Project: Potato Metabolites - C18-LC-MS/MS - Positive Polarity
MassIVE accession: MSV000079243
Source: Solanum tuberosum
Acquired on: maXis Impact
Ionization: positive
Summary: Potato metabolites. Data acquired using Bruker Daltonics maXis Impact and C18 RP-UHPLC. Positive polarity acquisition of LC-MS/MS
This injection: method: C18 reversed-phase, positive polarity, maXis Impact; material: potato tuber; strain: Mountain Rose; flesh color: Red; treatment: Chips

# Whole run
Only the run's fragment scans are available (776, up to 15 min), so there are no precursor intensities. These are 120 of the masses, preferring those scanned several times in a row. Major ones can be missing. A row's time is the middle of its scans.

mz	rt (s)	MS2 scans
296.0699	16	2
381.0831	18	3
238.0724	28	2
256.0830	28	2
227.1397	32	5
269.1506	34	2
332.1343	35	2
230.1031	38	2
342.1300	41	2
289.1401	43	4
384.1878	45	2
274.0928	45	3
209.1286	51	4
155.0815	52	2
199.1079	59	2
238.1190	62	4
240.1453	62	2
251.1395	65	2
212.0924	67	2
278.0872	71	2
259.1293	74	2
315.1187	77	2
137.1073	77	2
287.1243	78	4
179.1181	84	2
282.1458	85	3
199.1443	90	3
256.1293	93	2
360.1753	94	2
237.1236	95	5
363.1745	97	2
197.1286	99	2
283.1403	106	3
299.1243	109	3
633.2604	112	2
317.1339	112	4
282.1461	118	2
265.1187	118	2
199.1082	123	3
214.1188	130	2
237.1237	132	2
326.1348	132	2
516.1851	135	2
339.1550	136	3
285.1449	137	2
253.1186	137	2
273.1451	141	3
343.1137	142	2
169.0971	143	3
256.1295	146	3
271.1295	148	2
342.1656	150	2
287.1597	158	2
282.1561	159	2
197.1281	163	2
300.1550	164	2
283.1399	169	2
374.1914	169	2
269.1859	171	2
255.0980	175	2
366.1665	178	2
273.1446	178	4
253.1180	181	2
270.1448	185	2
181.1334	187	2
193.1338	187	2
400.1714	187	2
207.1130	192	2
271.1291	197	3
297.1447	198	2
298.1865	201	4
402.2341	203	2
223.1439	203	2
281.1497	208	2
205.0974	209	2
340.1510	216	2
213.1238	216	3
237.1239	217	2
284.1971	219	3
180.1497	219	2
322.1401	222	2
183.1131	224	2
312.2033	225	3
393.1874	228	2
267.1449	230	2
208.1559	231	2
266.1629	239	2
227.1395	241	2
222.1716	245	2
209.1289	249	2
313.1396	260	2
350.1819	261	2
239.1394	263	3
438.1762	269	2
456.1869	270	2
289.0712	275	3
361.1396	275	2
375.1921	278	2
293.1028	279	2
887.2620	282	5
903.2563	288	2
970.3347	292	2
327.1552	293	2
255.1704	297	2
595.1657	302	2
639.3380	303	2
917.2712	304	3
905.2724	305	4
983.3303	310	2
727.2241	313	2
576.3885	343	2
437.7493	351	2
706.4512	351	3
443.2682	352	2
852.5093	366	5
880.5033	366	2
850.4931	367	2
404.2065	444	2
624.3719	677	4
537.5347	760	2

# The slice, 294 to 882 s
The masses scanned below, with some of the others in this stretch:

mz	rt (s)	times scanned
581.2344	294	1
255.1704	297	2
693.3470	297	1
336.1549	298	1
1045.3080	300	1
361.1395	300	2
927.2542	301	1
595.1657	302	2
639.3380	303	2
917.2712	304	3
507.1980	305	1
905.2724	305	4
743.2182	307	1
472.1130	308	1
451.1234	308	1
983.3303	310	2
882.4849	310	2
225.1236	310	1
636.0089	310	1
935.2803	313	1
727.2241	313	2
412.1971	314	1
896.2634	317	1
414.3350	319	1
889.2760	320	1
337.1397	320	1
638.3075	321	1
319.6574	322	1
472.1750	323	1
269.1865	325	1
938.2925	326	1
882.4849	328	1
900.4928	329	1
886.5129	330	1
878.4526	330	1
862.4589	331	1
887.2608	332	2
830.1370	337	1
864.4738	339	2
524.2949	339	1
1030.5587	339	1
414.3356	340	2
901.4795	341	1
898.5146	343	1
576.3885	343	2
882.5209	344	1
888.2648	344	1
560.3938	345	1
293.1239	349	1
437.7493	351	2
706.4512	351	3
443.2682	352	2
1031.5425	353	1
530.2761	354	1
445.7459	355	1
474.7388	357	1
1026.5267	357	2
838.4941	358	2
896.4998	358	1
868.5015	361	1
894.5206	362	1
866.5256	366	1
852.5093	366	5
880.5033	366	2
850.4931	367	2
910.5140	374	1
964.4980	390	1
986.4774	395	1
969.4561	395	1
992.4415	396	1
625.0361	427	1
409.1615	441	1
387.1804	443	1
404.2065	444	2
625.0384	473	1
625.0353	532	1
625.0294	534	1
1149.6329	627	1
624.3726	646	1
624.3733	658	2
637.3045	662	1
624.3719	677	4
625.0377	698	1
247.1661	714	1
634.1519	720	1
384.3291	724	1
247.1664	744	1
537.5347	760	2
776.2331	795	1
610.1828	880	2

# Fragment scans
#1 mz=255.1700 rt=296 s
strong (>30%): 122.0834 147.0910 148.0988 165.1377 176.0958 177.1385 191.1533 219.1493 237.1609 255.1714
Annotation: Likely formula C13H22N2O3 ([M+H]+, ion C13H23N2O3+). Estimated probability 0.79.
Peak formulas, by exact mass:
- 255.1714 precursor
- 237.1609 C13H21N2O2+
- 219.1493 C13H19N2O+
- 191.1533 C12H19N2+
- 177.1385 C11H17N2+
- 165.1377 C10H17N2+
- 148.0988 C9H12N2+•
- 122.0834 C7H10N2+•

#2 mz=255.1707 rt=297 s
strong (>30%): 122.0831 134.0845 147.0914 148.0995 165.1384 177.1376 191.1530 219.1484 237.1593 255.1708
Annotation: Likely formula C13H22N2O3 ([M+H]+, ion C13H23N2O3+). Estimated probability 0.77.
Peak formulas, by exact mass:
- 255.1708 precursor
- 237.1593 C13H21N2O2+
- 219.1484 C13H19N2O+
- 191.1530 C12H19N2+
- 177.1376 C11H17N2+
- 165.1384 C10H17N2+
- 148.0995 C9H12N2+•
- 134.0845 C8H10N2+•
- 122.0831 C7H10N2+•

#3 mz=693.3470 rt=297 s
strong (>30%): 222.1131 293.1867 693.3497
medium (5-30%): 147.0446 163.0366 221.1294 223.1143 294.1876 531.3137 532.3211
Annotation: [M+H]+ of C37H48N4O9, probably O=C(C=Cc1ccc(O)c(O)c1)NCCCN(CCCCNCCCNC(=O)CCc1ccc(O)c(O)c1)C(=O)CCc1ccc(O)c(O)c1. Estimated probability 0.71.
Ranked candidates for C37H48N4O9 [M+H]+:
- O=C(C=Cc1ccc(O)c(O)c1)NCCCN(CCCCNCCCNC(=O)CCc1ccc(O)c(O)c1)C(=O)CCc1ccc(O)c(O)c1 71%
- none of these 29%
Peak formulas, by exact mass:
- 293.1867 C16H25N2O3+ from *CCCCNCCCNC(=O)CCc1ccc(O)c(O)c1
- 222.1131 C12H16NO3+
- 221.1294 C12H17N2O2+
- 163.0366 C7H5N3O2+•
- 147.0446 C9H7O2+ coumaroyl acylium

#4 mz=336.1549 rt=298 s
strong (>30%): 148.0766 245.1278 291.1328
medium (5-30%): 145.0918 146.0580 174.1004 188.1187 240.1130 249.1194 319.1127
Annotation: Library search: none. No confident formula. Neutral losses: CH3NO to 291.1328, C6H10O5 to 174.1004.

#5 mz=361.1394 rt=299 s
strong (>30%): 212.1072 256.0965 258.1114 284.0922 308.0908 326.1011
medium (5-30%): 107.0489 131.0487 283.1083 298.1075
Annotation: Likely formula C18H20N2O6 ([M+H]+, ion C18H21N2O6+). Estimated probability 0.87.
Peak formulas, by exact mass:
- 326.1011 C18H16NO5+
- 308.0908 C18H14NO4+
- 298.1075 C17H16NO4+
- 284.0922 C16H14NO4+
- 283.1083 C16H15N2O3+
- 258.1114 C15H16NO3+
- 256.0965 C15H14NO3+
- 212.1072 C14H14NO+
- 131.0487 C9H7O+
- 107.0489 C7H7O+

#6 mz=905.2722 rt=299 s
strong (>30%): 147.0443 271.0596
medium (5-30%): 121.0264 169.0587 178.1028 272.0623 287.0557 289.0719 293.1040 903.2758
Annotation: Ion formula probably C42H49O22+. Estimated probability 0.79.
Peak formulas, by exact mass:
- 293.1040 C15H17O6+
- 289.0719 C15H13O6+
- 287.0557 C15H11O6+
- 271.0596 C15H11O5+
- 147.0443 C9H7O2+

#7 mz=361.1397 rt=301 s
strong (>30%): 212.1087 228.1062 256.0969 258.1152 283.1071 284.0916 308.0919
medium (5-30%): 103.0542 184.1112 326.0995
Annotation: Likely formula C18H20N2O6 ([M+H]+, ion C18H21N2O6+). Estimated probability 0.83.
Peak formulas, by exact mass:
- 326.0995 C18H16NO5+
- 308.0919 C18H14NO4+
- 284.0916 C16H14NO4+
- 283.1071 C16H15N2O3+
- 256.0969 C15H14NO3+
- 184.1112 C13H14N+
- 103.0542 C8H7+

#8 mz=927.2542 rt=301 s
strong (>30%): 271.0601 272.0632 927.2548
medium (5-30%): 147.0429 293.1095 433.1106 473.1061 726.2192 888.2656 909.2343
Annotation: Ion formula probably C42H48NaO22+. Another ion of the same compound would help confirm this. Estimated probability 0.77.
Peak formulas, by exact mass:
- 927.2548 precursor
- 271.0601 C15H11O5+
- 147.0429 C9H7O2+

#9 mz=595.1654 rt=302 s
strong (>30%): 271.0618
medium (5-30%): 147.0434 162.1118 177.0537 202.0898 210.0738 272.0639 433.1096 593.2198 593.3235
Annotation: The ion is C27H31O15+. Estimated probability 0.93.
Peak formulas, by exact mass:
- 433.1096 C21H21O10+
- 271.0618 C15H11O5+
- 177.0537 C10H9O3+
- 147.0434 C9H7O2+

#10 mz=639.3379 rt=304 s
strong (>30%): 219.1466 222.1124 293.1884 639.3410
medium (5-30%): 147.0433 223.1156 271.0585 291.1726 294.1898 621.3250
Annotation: Formula C37H45F3N2O4 ([M+H]+), rings plus double bonds: 15. No structure assigned.
Peak formulas, by exact mass:
- 639.3410 precursor
- 621.3250 C37H44F3N2O3+
- 271.0585 C13H10F3O3+
- 147.0433 C9H7O2+

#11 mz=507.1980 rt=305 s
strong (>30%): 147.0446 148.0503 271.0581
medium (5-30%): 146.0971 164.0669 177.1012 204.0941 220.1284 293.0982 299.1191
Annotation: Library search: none. No confident formula. Low-mass fragments fit 146.0971 C10H12N+.

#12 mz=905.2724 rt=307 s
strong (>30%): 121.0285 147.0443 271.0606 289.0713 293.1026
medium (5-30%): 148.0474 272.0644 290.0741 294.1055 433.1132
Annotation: Likely formula C42H48O22 ([M+H]+, ion C42H49O22+). Estimated probability 0.93.
Ranked candidates for C42H48O22 [M+H]+:
- CC1OC(OCC2OC(OC3=C(c4ccc(O)c(O)c4)OC4=CC(O)C=C(OC5OC(CO)C(O)C(O)C5O)C4=C3)C(O)C(O)C2O)C(O)C(O)C1OC(=O)C=Cc1ccc(O)cc1 (in silico) 13%
- none of these 87%
Peak formulas, by exact mass:
- 433.1132 C21H21O10+
- 293.1026 C15H17O6+
- 289.0713 C15H13O6+
- 271.0606 C15H11O5+
- 147.0443 C9H7O2+
- 121.0285 C7H5O2+

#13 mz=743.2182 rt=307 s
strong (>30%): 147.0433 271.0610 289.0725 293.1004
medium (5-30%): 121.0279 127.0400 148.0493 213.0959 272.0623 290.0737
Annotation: Likely formula C36H38O17 ([M+H]+, ion C36H39O17+). Estimated probability 0.84.
Peak formulas, by exact mass:
- 293.1004 C15H17O6+
- 289.0725 C15H13O6+
- 271.0610 C15H11O5+
- 213.0959 C7H17O7+
- 147.0433 C9H7O2+
- 127.0400 C6H7O3+
- 121.0279 C7H5O2+

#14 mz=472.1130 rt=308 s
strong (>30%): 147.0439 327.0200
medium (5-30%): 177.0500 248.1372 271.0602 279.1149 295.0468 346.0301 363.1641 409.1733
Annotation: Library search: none. No confident formula.

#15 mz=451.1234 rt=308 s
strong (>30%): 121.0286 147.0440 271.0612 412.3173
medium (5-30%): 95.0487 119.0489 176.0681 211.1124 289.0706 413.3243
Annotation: Ion formula probably C21H23O11+. Estimated probability 0.90.
Peak formulas, by exact mass:
- 289.0706 C15H13O6+
- 271.0612 C15H11O5+
- 211.1124 C15H15O+
- 147.0440 C9H7O2+
- 121.0286 C7H5O2+
- 119.0489 C8H7O+
- 95.0487 C6H7O+

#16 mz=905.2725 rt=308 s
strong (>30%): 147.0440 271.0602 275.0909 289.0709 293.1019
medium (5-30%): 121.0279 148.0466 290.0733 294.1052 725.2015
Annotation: Likely formula C42H48O22 ([M+H]+, ion C42H49O22+). Estimated probability 0.92.
Ranked candidates for C42H48O22 [M+H]+:
- CC1OC(OCC2OC(OC3=C(c4ccc(O)c(O)c4)OC4=CC(O)C=C(OC5OC(CO)C(O)C(O)C5O)C4=C3)C(O)C(O)C2O)C(O)C(O)C1OC(=O)C=Cc1ccc(O)cc1 (in silico) 13%
- none of these 87%
Peak formulas, by exact mass:
- 725.2015 C36H37O16+
- 293.1019 C15H17O6+
- 289.0709 C15H13O6+
- 275.0909 C15H15O5+
- 271.0602 C15H11O5+
- 147.0440 C9H7O2+
- 121.0279 C7H5O2+

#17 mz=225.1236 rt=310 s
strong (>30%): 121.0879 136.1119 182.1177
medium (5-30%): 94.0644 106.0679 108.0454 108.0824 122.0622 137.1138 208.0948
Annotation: Likely formula C11H16N2O3 ([M+H]+, ion C11H17N2O3+). A better scan would help confirm this. Estimated probability 0.79.
Ranked candidates for C11H16N2O3 [M+H]+:
- Butalbital, C=CCC1(CC(C)C)C(=O)NC(=O)NC1=O 27%
- Talbutal, C=CCC1(C(C)CC)C(=O)NC(=O)NC1=O 7%
- Vinbarbital, CCC=C(C)C1(CC)C(=O)NC(=O)NC1=O 4%
- none of these 62%
Peak formulas, by exact mass:
- 182.1177 C10H16NO2+
- 136.1119 C9H14N+
- 121.0879 C8H11N+•
- 108.0454 C6H6NO+
- 94.0644 C6H8N+

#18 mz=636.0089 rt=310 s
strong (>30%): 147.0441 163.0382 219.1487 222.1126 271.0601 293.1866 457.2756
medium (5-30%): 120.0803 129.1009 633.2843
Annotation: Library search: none. No confident formula. Low-mass fragments fit 120.0803 C8H10N+. Often a marker: 120.0803 (phenylalanine immonium); isomers are possible.

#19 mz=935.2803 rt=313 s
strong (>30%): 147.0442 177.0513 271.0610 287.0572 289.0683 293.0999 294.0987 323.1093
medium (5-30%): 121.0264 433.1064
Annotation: Ion formula probably C43H51O23+. Estimated probability 0.57.
Ranked candidates for C43H50O23 [M+H]+:
- COc1cc(C=CC(=O)OCC2OC(OC3C(OC4=Cc5c(cc(O)cc5OC5OC(CO)C(O)C(O)C5O)OC4c4ccc(O)cc4)OC(CO)C(O)C3O)C(O)C(O)C2O)ccc1O 13%
- COc1cc(C=CC(=O)OCC2OC(OC3=Cc4c(cc(O)cc4OC4OC(CO)C(O)C(O)C4O)OC3c3ccc(O)cc3)C(OC3OC(CO)C(O)C(O)C3O)C(O)C2O)ccc1O 5%
- COc1cc(C=CC(=O)OCC2OC(OC3C(OC4=C(c5ccc(O)cc5)OC5C=C(O)C=C(OC6OC(CO)C(O)C(O)C6O)C5=C4)OC(CO)C(O)C3O)C(O)C(O)C2O)ccc1O 5%
- COc1cc(C2Oc3cc(O)cc(OC4OC(CO)C(O)C(O)C4O)c3C=C2OC2OC(COC(=O)C=Cc3ccc(O)cc3)C(O)C(O)C2OC2OC(CO)C(O)C(O)C2O)ccc1O 4%
- COc1cc(C2Oc3cc(O)cc(OC4OC(CO)C(O)C(O)C4O)c3C=C2OC2OC(COC3OC(C)C(OC(=O)C=Cc4ccc(O)cc4)C(O)C3O)C(O)C(O)C2O)cc(O)c1O 4%
- none of these 69%
Peak formulas, by exact mass:
- 433.1064 C28H17O5+
- 293.0999 C15H17O6+
- 289.0683 C15H13O6+
- 271.0610 C15H11O5+
- 147.0442 C9H7O2+

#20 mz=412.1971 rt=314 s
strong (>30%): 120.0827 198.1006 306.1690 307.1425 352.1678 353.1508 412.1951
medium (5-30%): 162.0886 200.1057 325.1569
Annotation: Likely formula C21H25N5O4 ([M+H]+, ion C21H26N5O4+). Estimated probability 0.73. Class: Carboxylic acids and derivatives. A better scan would help confirm this.
Peak formulas, by exact mass:
- 412.1951 precursor
- 353.1508 C20H21N2O4+
- 352.1678 C20H22N3O3+
- 325.1569 C19H21N2O3+
- 198.1006 C9H14N2O3+•

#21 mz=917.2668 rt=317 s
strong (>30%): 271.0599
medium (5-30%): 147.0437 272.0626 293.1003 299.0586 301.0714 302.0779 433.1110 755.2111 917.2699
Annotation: Ion formula probably C43H49O22+. Estimated probability 0.81.
Peak formulas, by exact mass:
- 917.2699 precursor
- 433.1110 C21H21O10+
- 302.0779 C16H14O6+•
- 301.0714 C16H13O6+
- 299.0586 C9H15O11+
- 293.1003 C15H17O6+
- 271.0599 C15H11O5+
- 147.0437 C9H7O2+

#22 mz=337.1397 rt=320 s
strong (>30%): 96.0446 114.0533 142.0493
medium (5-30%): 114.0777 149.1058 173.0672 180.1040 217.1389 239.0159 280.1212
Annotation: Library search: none. No confident formula. Low-mass fragments fit 142.0493 C6H8NO3+.

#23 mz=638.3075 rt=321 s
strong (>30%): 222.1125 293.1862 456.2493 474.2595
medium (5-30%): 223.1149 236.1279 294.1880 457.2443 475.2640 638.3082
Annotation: Tentatively O=C(CCc1ccc(O)c(O)c1)NCCCCN(CCCNC(=O)CCc1ccc(O)c(O)c1)C(=O)CCc1ccc(O)c(O)c1 (C34H43N3O9, [M+H]+). Estimated probability 0.58.
Ranked candidates for C34H43N3O9 [M+H]+:
- O=C(CCc1ccc(O)c(O)c1)NCCCCN(CCCNC(=O)CCc1ccc(O)c(O)c1)C(=O)CCc1ccc(O)c(O)c1 58%
- none of these 42%
Peak formulas, by exact mass:
- 638.3082 precursor
- 474.2595 C25H36N3O6+
- 457.2443 C23H37O9+
- 456.2493 C25H34N3O5+
- 293.1862 C16H25N2O3+
- 236.1279 C13H18NO3+
- 222.1125 C12H16NO3+

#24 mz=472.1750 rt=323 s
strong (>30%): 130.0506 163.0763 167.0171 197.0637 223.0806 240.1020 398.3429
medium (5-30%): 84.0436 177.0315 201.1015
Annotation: Likely formula C20H29N3O8S ([M+H]+, ion C20H30N3O8S+). A better scan would help confirm this. Estimated probability 0.87.
Ranked candidates for C20H29N3O8S [M+H]+:
- CC(C)(C)c1cc(O)c(SCC(NC(=O)CCC(N)C(=O)O)C(=O)NCC(=O)O)cc1O 10%
- none of these 90%
Peak formulas, by exact mass:
- 223.0806 C8H15O7+
- 201.1015 C12H13N2O+
- 197.0637 C10H13O2S+
- 177.0315 C5H9N2O3S+
- 163.0763 C10H11O2+
- 130.0506 C5H8NO3+
- 84.0436 C4H6NO+

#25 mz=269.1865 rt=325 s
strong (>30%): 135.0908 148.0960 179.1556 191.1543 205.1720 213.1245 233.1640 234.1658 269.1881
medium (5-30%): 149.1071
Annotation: Likely formula C14H24N2O3 ([M+H]+, ion C14H25N2O3+).

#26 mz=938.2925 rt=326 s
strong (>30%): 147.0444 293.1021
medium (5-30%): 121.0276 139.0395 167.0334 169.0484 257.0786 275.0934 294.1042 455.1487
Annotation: Likely formula C42H48O23 ([M+NH4]+, ion C42H52NO23+). Estimated probability 0.88.
Ranked candidates for C42H48O23 [M+NH4]+:
- CC1OC(OCC2OC(OC3=Cc4c(cc(O)cc4OC4OC(CO)C(O)C(O)C4O)OC3c3cc(O)c(O)c(O)c3)C(O)C(O)C2O)C(O)C(O)C1OC(=O)C=Cc1ccc(O)cc1 13%
- CC1OC(OCC2OC(OC3=Cc4c(cc(O)cc4OC4OC(CO)C(O)C(O)C4O)OC3c3cc(O)c(O)c(O)c3)C(O)C(O)C2O)C(O)C(OC(=O)C=Cc2ccc(O)cc2)C1O 4%
- none of these 83%
Peak formulas, by exact mass:
- 455.1487 C28H23O6+
- 293.1021 C15H17O6+
- 169.0484 C8H9O4+
- 167.0334 C8H7O4+
- 147.0444 C9H7O2+
- 139.0395 C7H7O3+
- 121.0276 C7H5O2+

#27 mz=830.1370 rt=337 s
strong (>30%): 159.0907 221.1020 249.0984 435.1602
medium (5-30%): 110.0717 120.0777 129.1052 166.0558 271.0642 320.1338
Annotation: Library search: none. No confident formula.

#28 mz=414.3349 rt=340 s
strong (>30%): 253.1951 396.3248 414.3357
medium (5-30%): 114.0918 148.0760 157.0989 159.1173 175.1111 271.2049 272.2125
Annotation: Tentatively Solasodine, CC1CCC2(NC1)OC1CC3C4CC=C5CC(O)CCC5(C)C4CCC3(C)C1C2C (C27H43NO2, [M+H]+). Estimated probability 0.61. Class: Steroids and steroid derivatives.
Ranked candidates for C27H43NO2 [M+H]+:
- Solasodine, CC1CCC2(NC1)OC1CC3C4CC=C5CC(O)CCC5(C)C4CCC3(C)C1C2C 61%
- CC1CCNC2(C1)OC1CC3C4CC=C5CC(O)CCC5(C)C4CCC3(C)C1C2C 4%
- CC1CCC2C(C)C3C(CC4C5CC=C6CC(O)CCC6(C)C5CCC43C)ON2C1 3%
- none of these 32%
Peak formulas, by exact mass:
- 414.3357 precursor
- 396.3248 C27H42NO+
- 272.2125 C19H28O+•
- 271.2049 C19H27O+
- 253.1951 C19H25+
- 175.1111 C12H15O+
- 159.1173 C12H15+
- 148.0760 C9H10NO+
- 114.0918 C6H12NO+

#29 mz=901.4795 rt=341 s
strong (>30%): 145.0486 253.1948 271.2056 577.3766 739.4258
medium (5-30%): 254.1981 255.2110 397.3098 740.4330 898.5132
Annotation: Tentatively CC(CCC1(O)OC2CC3C4CC=C5CC(OC6OC(CO)C(OC7OC(CO)C(O)C(O)C7O)C(O)C6O)CCC5(C)C4CCC3(C)C2C1C)COC1OC(CO)C(O)C(O)C1O or a related isomer (C45H74O19, [M+H-H2O]+). Estimated probability 0.52. Class: Steroids and steroid derivatives.
Ranked candidates for C45H74O19 [M+H-H2O]+:
- CC(CCC1(O)OC2CC3C4CC=C5CC(OC6OC(CO)C(O)C(O)C6OC6OC(CO)C(O)C(O)C6O)CCC5(C)C4CCC3(C)C2C1C)COC1OC(CO)C(O)C(O)C1O 4%
- Melongoside O, CC(CCC1(O)OC2CC3C4CC=C5CC(OC6OC(CO)C(O)C(OC7OC(CO)C(O)C(O)C7O)C6O)CCC5(C)C4CCC3(C)C2C1C)COC1OC(CO)C(O)C(O)C1O 4%
- CC(CCC1(O)OC2CC3C4CC=C5CC(OC6OC(CO)C(OC7OC(CO)C(O)C(O)C7O)C(O)C6O)CCC5(C)C4CCC3(C)C2C1C)COC1OC(CO)C(O)C(O)C1O 4%
- none of these 88%
Peak formulas, by exact mass:
- 740.4330 C39H64O13+•
- 739.4258 C39H63O13+
- 577.3766 C33H53O8+
- 397.3098 C27H41O2+
- 271.2056 C19H27O+
- 255.2110 C19H27+
- 253.1948 C19H25+
- 145.0486 C6H9O4+

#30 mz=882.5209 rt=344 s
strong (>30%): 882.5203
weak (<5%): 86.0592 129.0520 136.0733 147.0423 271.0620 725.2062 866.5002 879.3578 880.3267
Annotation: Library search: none. No confident formula. Low-mass fragments fit 86.0592 C4H8NO+.

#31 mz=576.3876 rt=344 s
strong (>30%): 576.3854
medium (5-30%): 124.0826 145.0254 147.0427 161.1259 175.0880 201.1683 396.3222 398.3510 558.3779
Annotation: Ion formula probably C33H54NO7+. A better scan would help confirm this.

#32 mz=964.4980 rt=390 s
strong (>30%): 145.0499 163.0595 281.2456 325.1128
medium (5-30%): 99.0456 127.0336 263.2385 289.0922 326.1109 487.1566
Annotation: The ion is C42H78NO23+. Another ion of the same compound would help confirm this. Estimated probability 0.94.
Peak formulas, by exact mass:
- 326.1109 C26H14+•
- 325.1128 C12H21O10+
- 289.0922 C12H17O8+
- 281.2456 C18H33O2+
- 263.2385 C18H31O+
- 163.0595 C6H11O5+
- 145.0499 C6H9O4+

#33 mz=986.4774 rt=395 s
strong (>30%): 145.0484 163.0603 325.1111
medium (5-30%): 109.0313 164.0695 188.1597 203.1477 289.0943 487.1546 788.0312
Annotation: Ion formula probably C44H76NO23+. Another ion of the same compound would help confirm this. Estimated probability 0.78.
Peak formulas, by exact mass:
- 487.1546 C32H23O5+
- 325.1111 C12H21O10+
- 289.0943 C15H15NO5+•
- 164.0695 C9H10NO2+
- 163.0603 C6H11O5+
- 145.0484 C6H9O4+

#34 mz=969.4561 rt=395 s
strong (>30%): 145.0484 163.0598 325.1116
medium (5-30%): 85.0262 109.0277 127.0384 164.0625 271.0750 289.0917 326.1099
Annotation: Likely formula C44H72O23 ([M+H]+, ion C44H73O23+). Estimated probability 0.79.
Ranked candidates for C44H72O23 [M+H]+:
- C=C1CC2CCC3C(C)(C(=O)OC4OC(CO)C(O)C(O)C4OC4OC(CO)C(O)C(O)C4O)CCCC3(C)C2CCC1(C)OC1OC(CO)C(O)C(OC2OC(CO)C(O)C(O)C2O)C1O 10%
- C=C1CC2CCC3C(C)(C(=O)OC4OC(CO)C(O)C(O)C4O)CCCC3(C)C2CCC1(C)OC1OC(CO)C(O)C(OC2OC(CO)C(O)C(O)C2O)C1OC1OC(CO)C(O)C(O)C1O 9%
- C=C1CC2CCC3C(C)(C(=O)OC4OC(CO)C(O)C(O)C4O)CCCC3(CC)C2CCC1OC1OC(CO)C(O)C(OC2OC(CO)C(O)C(O)C2O)C1OC1OC(CO)C(O)C(O)C1O 7%
- C=C1CCC2C(CCOC3OC(CO)C(O)C(OC4OC(CO)C(O)C(O)C4O)C3OC3OC(CO)C(O)C(O)C3O)(CCC3C(C)(C(=O)OC4OC(CO)C(O)C(O)C4O)CCCC23C)C1 5%
- C=C1CC2CCC3C(C)(C(=O)OC4OC(CO)C(O)C(OC5OC(CO)C(O)C(O)C5O)C4OC4OC(CO)C(O)C(O)C4O)CCCC3(C)C2CCC1(C)OC1OC(CO)C(O)C(O)C1O 4%
- none of these 65%
Peak formulas, by exact mass:
- 325.1116 C12H21O10+
- 289.0917 C12H17O8+
- 271.0750 C19H11O2+
- 163.0598 C6H11O5+
- 145.0484 C6H9O4+
- 127.0384 C6H7O3+
- 109.0277 C6H5O2+

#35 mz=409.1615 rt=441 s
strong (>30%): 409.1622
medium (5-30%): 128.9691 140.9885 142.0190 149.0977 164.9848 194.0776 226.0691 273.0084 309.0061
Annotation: Ion formula probably C22H26NaO6+. Another ion of the same compound would help confirm this. Much of the strong signal is not assigned to this ion.

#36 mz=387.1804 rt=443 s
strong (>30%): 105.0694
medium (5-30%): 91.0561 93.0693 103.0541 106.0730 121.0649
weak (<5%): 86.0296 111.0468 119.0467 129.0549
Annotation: Likely formula C22H26O6 ([M+H]+, ion C22H27O6+). Estimated probability 0.89.
Ranked candidates for C22H26O6 [M+H]+:
- Cc1ccc(C2OC3COC(c4ccc(C)cc4)OC3C(C(O)CO)O2)cc1 51%
- Cc1ccc(C2OCC(C3OC(c4ccc(C)cc4)OC3C(O)CO)O2)cc1 5%
- Cc1ccc(C2OCC(C(O)C(O)C3COC(c4ccc(C)cc4)O3)O2)cc1 4%
- none of these 40%
Peak formulas, by exact mass:
- 121.0649 C8H9O+
- 105.0694 C8H9+
- 103.0541 C8H7+
- 93.0693 C7H9+

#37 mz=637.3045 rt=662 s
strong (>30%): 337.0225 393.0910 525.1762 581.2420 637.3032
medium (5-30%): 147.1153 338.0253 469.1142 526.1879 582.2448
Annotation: Ion formula probably C33H51O8P2+. Estimated probability 0.58.
Ranked candidates for C33H50O8P2 [M+H]+:
- CC(C)(C)c1ccc(OP2(=O)OCC3(CO2)COP(=O)(Oc2ccc(C(C)(C)C)cc2C(C)(C)C)OC3)c(C(C)(C)C)c1 47%
- none of these 53%
Peak formulas, by exact mass:
- 637.3032 precursor
- 581.2420 C29H43O8P2+
- 526.1879 C25H36O8P2+•
- 525.1762 C25H35O8P2+
- 469.1142 C21H27O8P2+

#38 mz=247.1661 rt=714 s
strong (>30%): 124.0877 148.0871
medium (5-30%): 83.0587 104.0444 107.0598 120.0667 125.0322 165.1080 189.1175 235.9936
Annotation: The ion is C12H19N6+. A better scan would help confirm this. Estimated probability 0.94.
Peak formulas, by exact mass:
- 148.0871 C8H10N3+
- 124.0877 C6H10N3+
- 107.0598 C6H7N2+

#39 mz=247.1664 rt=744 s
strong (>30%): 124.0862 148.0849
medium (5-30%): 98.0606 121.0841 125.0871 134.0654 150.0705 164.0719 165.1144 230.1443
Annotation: The ion is C12H19N6+. A better scan would help confirm this. Estimated probability 0.93.
Peak formulas, by exact mass:
- 165.1144 C8H13N4+
- 124.0862 C6H10N3+

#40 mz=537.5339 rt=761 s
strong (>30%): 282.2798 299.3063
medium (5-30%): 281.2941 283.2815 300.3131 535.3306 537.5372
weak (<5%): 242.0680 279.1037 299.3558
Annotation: Likely formula C34H68N2O2 ([M+H]+, ion C34H69N2O2+). A better scan would help confirm this. Estimated probability 0.74.
Ranked candidates for C34H68N2O2 [M+H]+:
- N-[2-(hexadecanoylamino)ethyl]hexadecanamide, CCCCCCCCCCCCCCCC(=O)NCCNC(=O)CCCCCCCCCCCCCCC 21%
- 2-hexyl-N-[2-(2-hexyldecanoylamino)ethyl]decanamide, CCCCCCCCC(CCCCCC)C(=O)NCCNC(=O)C(CCCCCC)CCCCCCCC 3%
- none of these 76%
Peak formulas, by exact mass:
- 537.5372 precursor
- 299.3063 C18H39N2O+
- 282.2798 C18H36NO+
- 281.2941 C18H37N2+

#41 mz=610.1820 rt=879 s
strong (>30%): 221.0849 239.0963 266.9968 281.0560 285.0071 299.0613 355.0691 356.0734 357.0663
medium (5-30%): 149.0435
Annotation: Reads as siloxane background ion. Estimated probability 0.95.

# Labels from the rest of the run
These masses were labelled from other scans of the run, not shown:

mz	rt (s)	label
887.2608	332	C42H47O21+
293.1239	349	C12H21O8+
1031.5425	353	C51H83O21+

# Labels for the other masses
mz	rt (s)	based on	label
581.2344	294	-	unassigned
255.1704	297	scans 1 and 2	probably C13H22N2O3 [M+H]+
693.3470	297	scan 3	likely O=C(C=Cc1ccc(O)c(O)c1)NCCCN(CCCCNCCCNC(=O)CCc1ccc(O)c(O)c1)C(=O)CCc1ccc(O)c(O)c1, C37H48N4O9 [M+H]+
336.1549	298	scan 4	unassigned
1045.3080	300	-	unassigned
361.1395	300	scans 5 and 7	probably C18H20N2O6 [M+H]+
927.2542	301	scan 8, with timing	probably [M+Na]+ of the molecule that gives 905.2724 (C42H48O22)
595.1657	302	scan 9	C27H31O15+
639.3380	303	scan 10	probably C37H45F3N2O4 [M+H]+
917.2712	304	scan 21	tentatively C43H49O22+
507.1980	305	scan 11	unassigned
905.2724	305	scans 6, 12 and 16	probably C42H48O22 [M+H]+
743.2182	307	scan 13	probably C36H38O17 [M+H]+
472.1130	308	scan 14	unassigned
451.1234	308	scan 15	tentatively C21H23O11+
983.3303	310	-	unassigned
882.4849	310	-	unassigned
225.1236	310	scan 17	probably C11H16N2O3 [M+H]+
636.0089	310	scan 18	unassigned
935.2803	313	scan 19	tentatively C43H51O23+
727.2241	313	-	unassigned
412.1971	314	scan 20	probably C21H25N5O4 [M+H]+
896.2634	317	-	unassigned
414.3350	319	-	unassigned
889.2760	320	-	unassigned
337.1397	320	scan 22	unassigned
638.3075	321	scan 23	tentatively O=C(CCc1ccc(O)c(O)c1)NCCCCN(CCCNC(=O)CCc1ccc(O)c(O)c1)C(=O)CCc1ccc(O)c(O)c1, C34H43N3O9 [M+H]+
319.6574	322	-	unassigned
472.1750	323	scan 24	probably C20H29N3O8S [M+H]+
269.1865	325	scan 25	probably C14H24N2O3 [M+H]+
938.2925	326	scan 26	probably C42H48O23 [M+NH4]+
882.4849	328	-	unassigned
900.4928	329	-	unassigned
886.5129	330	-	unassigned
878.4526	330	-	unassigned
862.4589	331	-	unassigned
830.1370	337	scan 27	unassigned
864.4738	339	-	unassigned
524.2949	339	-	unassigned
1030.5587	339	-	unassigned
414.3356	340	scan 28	tentatively Solasodine, C27H43NO2 [M+H]+
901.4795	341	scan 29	tentatively CC(CCC1(O)OC2CC3C4CC=C5CC(OC6OC(CO)C(OC7OC(CO)C(O)C(O)C7O)C(O)C6O)CCC5(C)C4CCC3(C)C2C1C)COC1OC(CO)C(O)C(O)C1O or an isomer, C45H74O19 [M+H-H2O]+
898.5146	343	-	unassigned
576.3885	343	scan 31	tentatively C33H54NO7+
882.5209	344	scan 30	unassigned
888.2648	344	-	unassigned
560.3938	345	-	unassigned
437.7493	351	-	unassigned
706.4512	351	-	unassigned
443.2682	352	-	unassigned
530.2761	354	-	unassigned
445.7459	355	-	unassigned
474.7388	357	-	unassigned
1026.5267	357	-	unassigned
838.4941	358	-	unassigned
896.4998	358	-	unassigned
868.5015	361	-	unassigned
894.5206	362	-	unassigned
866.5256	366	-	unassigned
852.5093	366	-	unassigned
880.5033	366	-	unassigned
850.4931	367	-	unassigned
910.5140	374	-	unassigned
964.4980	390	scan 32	probably C42H78NO23+
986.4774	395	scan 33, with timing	probably [M+NH4]+ of the molecule that gives 969.4561 (C44H72O23)
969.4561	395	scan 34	probably C44H72O23 [M+H]+
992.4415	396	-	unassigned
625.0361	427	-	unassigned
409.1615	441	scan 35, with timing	probably [M+Na]+ of the molecule that gives 387.1804 (C22H26O6)
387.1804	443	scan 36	probably C22H26O6 [M+H]+
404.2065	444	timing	probably [M+NH4]+ of the molecule that gives 387.1804 (C22H26O6)
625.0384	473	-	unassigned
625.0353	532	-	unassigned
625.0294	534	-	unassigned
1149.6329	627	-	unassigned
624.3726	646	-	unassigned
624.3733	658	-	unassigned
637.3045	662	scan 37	tentatively C33H51O8P2+
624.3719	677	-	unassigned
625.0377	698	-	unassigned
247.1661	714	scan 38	probably C12H19N6+
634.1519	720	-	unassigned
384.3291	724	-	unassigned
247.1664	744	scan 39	probably C12H19N6+
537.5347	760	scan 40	probably C34H68N2O2 [M+H]+
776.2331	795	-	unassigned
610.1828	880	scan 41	probably a siloxane background ion

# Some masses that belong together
- At 305 s, 2 masses probably come from one molecule, C42H48O22: 905.2724 [M+H]+ and 927.2542 [M+Na]+.
- At 395 s, 2 masses probably come from one molecule, C44H72O23: 969.4561 [M+H]+ and 986.4774 [M+NH4]+.
- At 443 s, 3 masses probably come from one molecule, C22H26O6: 387.1804 [M+H]+, 409.1615 [M+Na]+ and 404.2065 [M+NH4]+.